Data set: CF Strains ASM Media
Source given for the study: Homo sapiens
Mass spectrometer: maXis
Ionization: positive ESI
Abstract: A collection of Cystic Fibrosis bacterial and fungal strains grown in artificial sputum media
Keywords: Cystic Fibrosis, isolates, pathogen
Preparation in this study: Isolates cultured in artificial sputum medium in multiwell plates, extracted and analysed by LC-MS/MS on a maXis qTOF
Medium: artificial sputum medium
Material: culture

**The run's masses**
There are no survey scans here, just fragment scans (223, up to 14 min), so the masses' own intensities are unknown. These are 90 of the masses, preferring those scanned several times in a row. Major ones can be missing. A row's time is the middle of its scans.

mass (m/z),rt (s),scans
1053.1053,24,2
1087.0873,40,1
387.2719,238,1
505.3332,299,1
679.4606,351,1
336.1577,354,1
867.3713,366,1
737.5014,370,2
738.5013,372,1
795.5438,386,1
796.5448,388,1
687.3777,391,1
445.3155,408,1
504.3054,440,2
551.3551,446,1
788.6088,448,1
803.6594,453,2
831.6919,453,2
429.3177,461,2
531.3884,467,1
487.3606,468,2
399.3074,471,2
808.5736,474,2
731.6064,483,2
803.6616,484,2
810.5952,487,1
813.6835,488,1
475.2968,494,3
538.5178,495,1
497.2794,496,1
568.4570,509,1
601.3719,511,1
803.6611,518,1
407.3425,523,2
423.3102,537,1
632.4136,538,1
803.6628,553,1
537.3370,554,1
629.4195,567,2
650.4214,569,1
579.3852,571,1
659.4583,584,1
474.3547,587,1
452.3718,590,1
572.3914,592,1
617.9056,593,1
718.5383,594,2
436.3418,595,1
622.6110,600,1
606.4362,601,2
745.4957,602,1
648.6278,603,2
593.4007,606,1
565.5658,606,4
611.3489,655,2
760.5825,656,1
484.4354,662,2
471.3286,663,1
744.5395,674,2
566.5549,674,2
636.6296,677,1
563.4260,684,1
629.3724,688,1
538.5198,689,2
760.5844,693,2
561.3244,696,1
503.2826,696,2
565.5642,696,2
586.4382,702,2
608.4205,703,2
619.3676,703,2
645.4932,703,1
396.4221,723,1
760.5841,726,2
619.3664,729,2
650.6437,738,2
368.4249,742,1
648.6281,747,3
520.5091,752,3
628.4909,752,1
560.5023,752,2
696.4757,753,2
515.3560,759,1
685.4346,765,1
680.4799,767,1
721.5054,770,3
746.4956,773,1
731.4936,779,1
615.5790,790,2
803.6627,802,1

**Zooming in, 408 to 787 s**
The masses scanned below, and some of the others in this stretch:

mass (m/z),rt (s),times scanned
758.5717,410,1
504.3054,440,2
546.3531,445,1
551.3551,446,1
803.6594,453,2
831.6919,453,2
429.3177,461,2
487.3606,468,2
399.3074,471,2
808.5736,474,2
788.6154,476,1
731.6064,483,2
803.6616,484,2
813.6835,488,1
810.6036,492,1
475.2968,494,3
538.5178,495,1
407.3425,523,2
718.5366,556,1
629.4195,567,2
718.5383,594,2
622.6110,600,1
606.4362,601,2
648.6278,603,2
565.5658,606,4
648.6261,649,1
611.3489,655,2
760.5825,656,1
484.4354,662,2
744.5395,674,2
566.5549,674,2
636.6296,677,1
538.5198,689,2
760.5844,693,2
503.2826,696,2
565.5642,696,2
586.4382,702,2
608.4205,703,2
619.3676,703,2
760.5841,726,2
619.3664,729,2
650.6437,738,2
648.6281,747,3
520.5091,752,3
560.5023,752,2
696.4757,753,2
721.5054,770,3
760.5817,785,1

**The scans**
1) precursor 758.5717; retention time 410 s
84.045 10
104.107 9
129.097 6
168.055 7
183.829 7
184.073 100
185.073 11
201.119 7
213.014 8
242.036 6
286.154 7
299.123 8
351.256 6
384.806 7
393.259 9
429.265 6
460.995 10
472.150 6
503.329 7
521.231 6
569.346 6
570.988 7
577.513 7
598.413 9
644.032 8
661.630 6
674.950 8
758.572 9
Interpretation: Fragments are those of a phosphatidylcholine. Mass fits PC 34:2, C42H80NO8P, as [M+H]+.
Peak assignments: 758.572 C42H81NO8P+ (precursor) | 299.123 C11H24O7P+ | 213.014 C5H10O7P+ | 184.073 C5H15NO4P+ | 104.107 C5H14NO+ | 84.045 C4H6NO+

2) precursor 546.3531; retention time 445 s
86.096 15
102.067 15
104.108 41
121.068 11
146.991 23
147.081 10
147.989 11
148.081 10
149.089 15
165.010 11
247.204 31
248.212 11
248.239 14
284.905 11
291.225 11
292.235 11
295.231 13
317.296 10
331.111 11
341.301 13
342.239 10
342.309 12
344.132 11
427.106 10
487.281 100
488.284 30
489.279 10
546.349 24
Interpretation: Lipid LPC 18:0 (C26H54NO7P, [M+Na]+); chains and positions are not fixed.
Peak assignments: 546.349 C26H54NNaO7P+ (precursor) | 487.281 C23H45NaO7P+ loss of C3H9N | 342.239 C15H37NO5P+ | 248.239 C17H30N+ | 147.081 C10H11O+ | 104.108 C5H14NO+ | 86.096 C5H12N+

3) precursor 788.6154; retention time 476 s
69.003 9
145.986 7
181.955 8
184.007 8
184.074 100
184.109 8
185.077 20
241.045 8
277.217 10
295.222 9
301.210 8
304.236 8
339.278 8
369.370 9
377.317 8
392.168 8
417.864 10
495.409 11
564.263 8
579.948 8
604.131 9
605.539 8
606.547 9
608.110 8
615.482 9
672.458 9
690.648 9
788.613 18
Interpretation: Fragments are those of a phosphatidylcholine. Mass fits PC 36:1, C44H86NO8P, as [M+H]+.
Peak assignments: 788.613 C44H87NO8P+ (precursor) | 606.547 C38H72NO4+ loss of C6H15O4P | 377.317 C21H46O3P+ | 369.370 C24H49O2+ | 277.217 C18H29O2+ | 184.109 C6H19NO3P+

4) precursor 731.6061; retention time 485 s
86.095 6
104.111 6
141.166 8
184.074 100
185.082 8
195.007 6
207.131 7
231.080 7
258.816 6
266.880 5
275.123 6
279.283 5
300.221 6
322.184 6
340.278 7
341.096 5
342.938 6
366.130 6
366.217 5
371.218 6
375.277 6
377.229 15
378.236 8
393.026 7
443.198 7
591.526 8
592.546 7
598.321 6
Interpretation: [M+H]+ of SM 36:1;O2, C41H83N2O6P (rule-based lipid annotation). Sum composition; the individual chains are not resolved.
Peak assignments: 366.217 C20H33NO3P+

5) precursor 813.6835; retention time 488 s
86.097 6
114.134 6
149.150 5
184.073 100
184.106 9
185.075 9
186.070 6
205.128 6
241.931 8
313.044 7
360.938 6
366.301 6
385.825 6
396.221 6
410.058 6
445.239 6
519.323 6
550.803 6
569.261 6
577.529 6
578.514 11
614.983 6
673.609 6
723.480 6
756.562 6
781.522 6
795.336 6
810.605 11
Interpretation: Level 3: SM 42:2;O2 | C47H93N2O6P | [M+H]+. Sum composition; the individual chains are not resolved.
Peak assignments: 366.301 C22H40NO3+ | 184.073 C5H15NO4P+ | 86.097 C5H12N+

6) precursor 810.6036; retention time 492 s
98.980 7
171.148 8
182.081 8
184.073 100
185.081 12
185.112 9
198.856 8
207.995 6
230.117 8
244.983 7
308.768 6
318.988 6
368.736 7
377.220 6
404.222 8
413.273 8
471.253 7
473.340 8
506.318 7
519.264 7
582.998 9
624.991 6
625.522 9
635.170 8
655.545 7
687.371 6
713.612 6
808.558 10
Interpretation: PC 38:4, C46H84NO8P, [M+H]+; phosphatidylcholine by its class-specific fragments.
Peak assignments: 713.612 C46H81O5+ loss of H4NO3P | 655.545 C39H76O5P+ loss of C7H9NO3 | 625.522 C41H69O4+ | 473.340 C26H50O5P+ | 471.253 C24H40O7P+ | 244.983 C8H6O7P+ | 185.081 C9H13O4+ | 184.073 C5H15NO4P+ | 182.081 C9H12NO3+

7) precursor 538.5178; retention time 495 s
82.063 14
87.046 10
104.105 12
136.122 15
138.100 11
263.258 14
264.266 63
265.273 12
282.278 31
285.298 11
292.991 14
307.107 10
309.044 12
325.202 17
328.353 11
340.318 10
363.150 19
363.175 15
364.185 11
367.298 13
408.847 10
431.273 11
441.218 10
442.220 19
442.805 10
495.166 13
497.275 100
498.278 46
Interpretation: Lipid: Cer 18:1;O2/16:0 (C34H67NO3, [M+H]+).
Peak assignments: 340.318 C21H42NO2+ loss of C13H26O | 282.278 C18H36NO+ | 264.266 C18H34N+

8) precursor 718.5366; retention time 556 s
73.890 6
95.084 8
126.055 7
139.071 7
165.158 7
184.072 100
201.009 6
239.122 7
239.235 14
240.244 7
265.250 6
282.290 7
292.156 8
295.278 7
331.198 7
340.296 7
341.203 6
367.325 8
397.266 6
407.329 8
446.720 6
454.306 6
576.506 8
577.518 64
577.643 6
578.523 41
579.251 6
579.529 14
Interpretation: Composition C39H77NO8P+; not identified further. Class: Glycerophospholipids.
Peak assignments: 578.523 C33H73NO4P+ loss of C6H4O4 | 577.518 C37H69O4+ loss of C2H8NO4P | 407.329 C22H48O4P+ | 292.156 C16H22NO4+ | 184.072 C5H15NO4P+ | 126.055 C6H8NO2+

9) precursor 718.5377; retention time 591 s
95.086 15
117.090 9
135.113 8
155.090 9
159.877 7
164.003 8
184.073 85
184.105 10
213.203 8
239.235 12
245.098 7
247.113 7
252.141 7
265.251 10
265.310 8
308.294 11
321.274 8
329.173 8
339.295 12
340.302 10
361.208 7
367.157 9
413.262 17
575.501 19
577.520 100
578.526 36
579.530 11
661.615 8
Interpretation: Composition C39H77NO8P+; not identified further. Class: Glycerophospholipids.
Peak assignments: 577.520 C37H69O4+ loss of C2H8NO4P | 575.501 C37H67O4+ | 340.302 C24H38N+ | 308.294 C20H38NO+ | 265.251 C18H33O+ | 247.113 C18H15O+ | 239.235 C16H31O+ | 184.073 C5H15NO4P+ | 117.090 C6H13O2+ | 95.086 C7H11+

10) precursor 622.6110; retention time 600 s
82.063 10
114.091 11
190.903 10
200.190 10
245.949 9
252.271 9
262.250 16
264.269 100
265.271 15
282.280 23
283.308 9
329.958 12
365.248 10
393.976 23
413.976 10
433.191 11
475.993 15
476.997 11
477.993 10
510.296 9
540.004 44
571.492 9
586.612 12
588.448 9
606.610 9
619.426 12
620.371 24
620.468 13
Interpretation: ceramide; Cer 18:1;O2/22:0; C40H79NO3; [M+H]+. Double-bond positions are not determined.
Peak assignments: 282.280 C18H36NO+ | 264.269 C18H34N+ | 114.091 C6H12NO+

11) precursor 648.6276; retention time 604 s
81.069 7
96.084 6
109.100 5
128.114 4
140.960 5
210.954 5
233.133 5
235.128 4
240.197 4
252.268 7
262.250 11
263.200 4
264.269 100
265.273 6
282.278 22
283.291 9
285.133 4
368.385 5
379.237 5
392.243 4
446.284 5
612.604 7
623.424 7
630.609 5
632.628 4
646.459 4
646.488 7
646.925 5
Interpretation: Lipid: Cer 18:1;O2/24:1 (C42H81NO3, [M+H]+).
Peak assignments: 612.604 C42H78NO+ loss of 2 H2O | 282.278 C18H36NO+ | 264.269 C18H34N+ | 263.200 C17H27O2+ | 252.268 C17H34N+ | 240.197 C14H26NO2+ | 109.100 C8H13+ | 81.069 C6H9+

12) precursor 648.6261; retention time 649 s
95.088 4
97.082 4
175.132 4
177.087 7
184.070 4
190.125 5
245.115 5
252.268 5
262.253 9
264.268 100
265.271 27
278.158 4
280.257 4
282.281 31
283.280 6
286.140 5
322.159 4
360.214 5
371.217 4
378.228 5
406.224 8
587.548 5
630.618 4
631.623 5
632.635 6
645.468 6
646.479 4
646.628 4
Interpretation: [M+H]+ of Cer 18:1;O2/24:1, C42H81NO3 (rule-based lipid annotation). Double-bond positions are not determined.
Peak assignments: 282.281 C18H36NO+ | 264.268 C18H34N+ | 262.253 C18H32N+ | 252.268 C17H34N+

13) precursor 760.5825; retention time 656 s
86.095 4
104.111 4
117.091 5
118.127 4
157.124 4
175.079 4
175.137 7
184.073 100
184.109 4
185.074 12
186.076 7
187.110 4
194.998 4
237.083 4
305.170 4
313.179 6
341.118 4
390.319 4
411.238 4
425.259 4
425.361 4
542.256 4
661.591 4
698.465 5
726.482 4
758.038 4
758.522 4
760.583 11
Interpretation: Level 3: PC 34:1 | C42H82NO8P | [M+H]+. Only the total of carbons and double bonds is known.
Peak assignments: 760.583 C42H83NO8P+ (precursor) | 184.073 C5H15NO4P+ | 117.091 C6H13O2+

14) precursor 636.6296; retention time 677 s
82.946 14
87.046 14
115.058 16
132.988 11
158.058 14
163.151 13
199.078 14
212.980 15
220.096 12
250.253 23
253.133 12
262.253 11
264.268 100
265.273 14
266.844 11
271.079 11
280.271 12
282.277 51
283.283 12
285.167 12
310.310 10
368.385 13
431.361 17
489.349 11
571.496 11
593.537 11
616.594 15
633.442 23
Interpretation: Cer 18:1;O2/23:0, C41H81NO3, [M+H]+; ceramide by its class-specific fragments. Double-bond positions are not determined.
Peak assignments: 310.310 C20H40NO+ | 282.277 C18H36NO+ | 264.268 C18H34N+ | 262.253 C18H32N+ | 250.253 C17H32N+

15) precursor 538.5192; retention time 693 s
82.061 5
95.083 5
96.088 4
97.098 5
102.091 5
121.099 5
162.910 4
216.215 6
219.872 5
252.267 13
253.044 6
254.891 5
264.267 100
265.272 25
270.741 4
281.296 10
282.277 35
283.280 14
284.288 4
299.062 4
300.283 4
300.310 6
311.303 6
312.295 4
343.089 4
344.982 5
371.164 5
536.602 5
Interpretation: Level 3: Cer 18:1;O2/16:0 | C34H67NO3 | [M+H]+.
Peak assignments: 282.277 C18H36NO+ | 264.267 C18H34N+ | 252.267 C17H34N+ | 102.091 C5H12NO+

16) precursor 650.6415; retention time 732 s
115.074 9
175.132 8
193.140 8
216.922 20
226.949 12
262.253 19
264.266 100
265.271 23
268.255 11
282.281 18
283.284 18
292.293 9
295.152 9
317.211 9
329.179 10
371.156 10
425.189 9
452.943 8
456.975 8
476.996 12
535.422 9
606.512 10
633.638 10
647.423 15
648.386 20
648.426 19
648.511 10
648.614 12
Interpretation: [M+H]+ of Cer 18:1;O2/24:0, C42H83NO3 (rule-based lipid annotation). Double-bond positions are not determined.
Peak assignments: 282.281 C18H36NO+ | 264.266 C18H34N+ | 262.253 C18H32N+ | 175.132 C9H19O3+ | 115.074 C6H11O2+

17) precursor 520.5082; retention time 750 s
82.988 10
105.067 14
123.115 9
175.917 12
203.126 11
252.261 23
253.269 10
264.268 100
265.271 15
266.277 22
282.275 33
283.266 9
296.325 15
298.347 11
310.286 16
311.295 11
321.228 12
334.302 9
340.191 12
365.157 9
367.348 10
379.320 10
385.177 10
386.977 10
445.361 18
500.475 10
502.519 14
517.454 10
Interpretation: The fragments point to ceramide: Cer 18:1;O2/16:0, C34H67NO3, [M+H-H2O]+.
Peak assignments: 311.295 C20H39O2+ | 298.347 C20H44N+ | 264.268 C18H34N+

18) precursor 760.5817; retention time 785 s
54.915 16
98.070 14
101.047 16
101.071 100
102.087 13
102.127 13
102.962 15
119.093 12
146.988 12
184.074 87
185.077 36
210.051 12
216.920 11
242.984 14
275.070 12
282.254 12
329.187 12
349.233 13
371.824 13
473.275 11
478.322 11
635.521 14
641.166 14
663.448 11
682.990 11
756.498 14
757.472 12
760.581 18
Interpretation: Fragments are those of a phosphatidylcholine. Mass fits PC 34:1, C42H82NO8P, as [M+H]+. Only the total of carbons and double bonds is known.
Peak assignments: 760.581 C42H83NO8P+ (precursor) | 329.187 C17H30O4P+ | 210.051 C6H13NO5P+ | 184.074 C5H15NO4P+ | 102.127 C6H16N+

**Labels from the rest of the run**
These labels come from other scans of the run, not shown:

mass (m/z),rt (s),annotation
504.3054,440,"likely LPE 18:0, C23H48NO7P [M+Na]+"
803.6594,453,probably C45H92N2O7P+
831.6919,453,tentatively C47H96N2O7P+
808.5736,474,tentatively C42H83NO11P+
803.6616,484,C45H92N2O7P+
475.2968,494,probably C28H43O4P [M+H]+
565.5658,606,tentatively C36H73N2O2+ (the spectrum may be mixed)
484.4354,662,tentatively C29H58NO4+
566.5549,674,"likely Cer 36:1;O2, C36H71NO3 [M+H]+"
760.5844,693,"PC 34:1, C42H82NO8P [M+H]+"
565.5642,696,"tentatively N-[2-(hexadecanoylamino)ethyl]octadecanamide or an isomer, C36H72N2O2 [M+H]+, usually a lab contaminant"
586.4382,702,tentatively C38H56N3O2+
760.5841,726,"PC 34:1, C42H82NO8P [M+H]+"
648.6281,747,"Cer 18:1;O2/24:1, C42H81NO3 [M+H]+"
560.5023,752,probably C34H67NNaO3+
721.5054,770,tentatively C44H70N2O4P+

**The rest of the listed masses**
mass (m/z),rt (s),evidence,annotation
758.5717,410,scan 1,"PC 34:2, C42H80NO8P [M+H]+"
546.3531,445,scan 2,"LPC 18:0, C26H54NO7P [M+Na]+"
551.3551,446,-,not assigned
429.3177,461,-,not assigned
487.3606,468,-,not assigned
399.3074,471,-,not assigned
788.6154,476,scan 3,"PC 36:1, C44H86NO8P [M+H]+"
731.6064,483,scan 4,"SM 36:1;O2, C41H83N2O6P [M+H]+"
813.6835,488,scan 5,"SM 42:2;O2, C47H93N2O6P [M+H]+"
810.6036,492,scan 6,"PC 38:4, C46H84NO8P [M+H]+"
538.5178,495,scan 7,"Cer 18:1;O2/16:0, C34H67NO3 [M+H]+"
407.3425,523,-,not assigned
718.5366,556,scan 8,C39H77NO8P+
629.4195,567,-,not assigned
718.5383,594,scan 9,C39H77NO8P+
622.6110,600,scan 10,"Cer 18:1;O2/22:0, C40H79NO3 [M+H]+"
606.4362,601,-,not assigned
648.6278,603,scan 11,"Cer 18:1;O2/24:1, C42H81NO3 [M+H]+"
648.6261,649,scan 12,"Cer 18:1;O2/24:1, C42H81NO3 [M+H]+"
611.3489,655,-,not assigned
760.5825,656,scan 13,"PC 34:1, C42H82NO8P [M+H]+"
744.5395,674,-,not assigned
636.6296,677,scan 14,"Cer 18:1;O2/23:0, C41H81NO3 [M+H]+"
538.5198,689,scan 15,"Cer 18:1;O2/16:0, C34H67NO3 [M+H]+"
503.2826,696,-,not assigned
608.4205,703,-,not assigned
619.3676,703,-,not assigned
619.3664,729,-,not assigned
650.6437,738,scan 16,"Cer 18:1;O2/24:0, C42H83NO3 [M+H]+"
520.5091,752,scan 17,"Cer 18:1;O2/16:0, C34H67NO3 [M+H-H2O]+"
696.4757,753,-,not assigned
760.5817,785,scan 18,"PC 34:1, C42H82NO8P [M+H]+"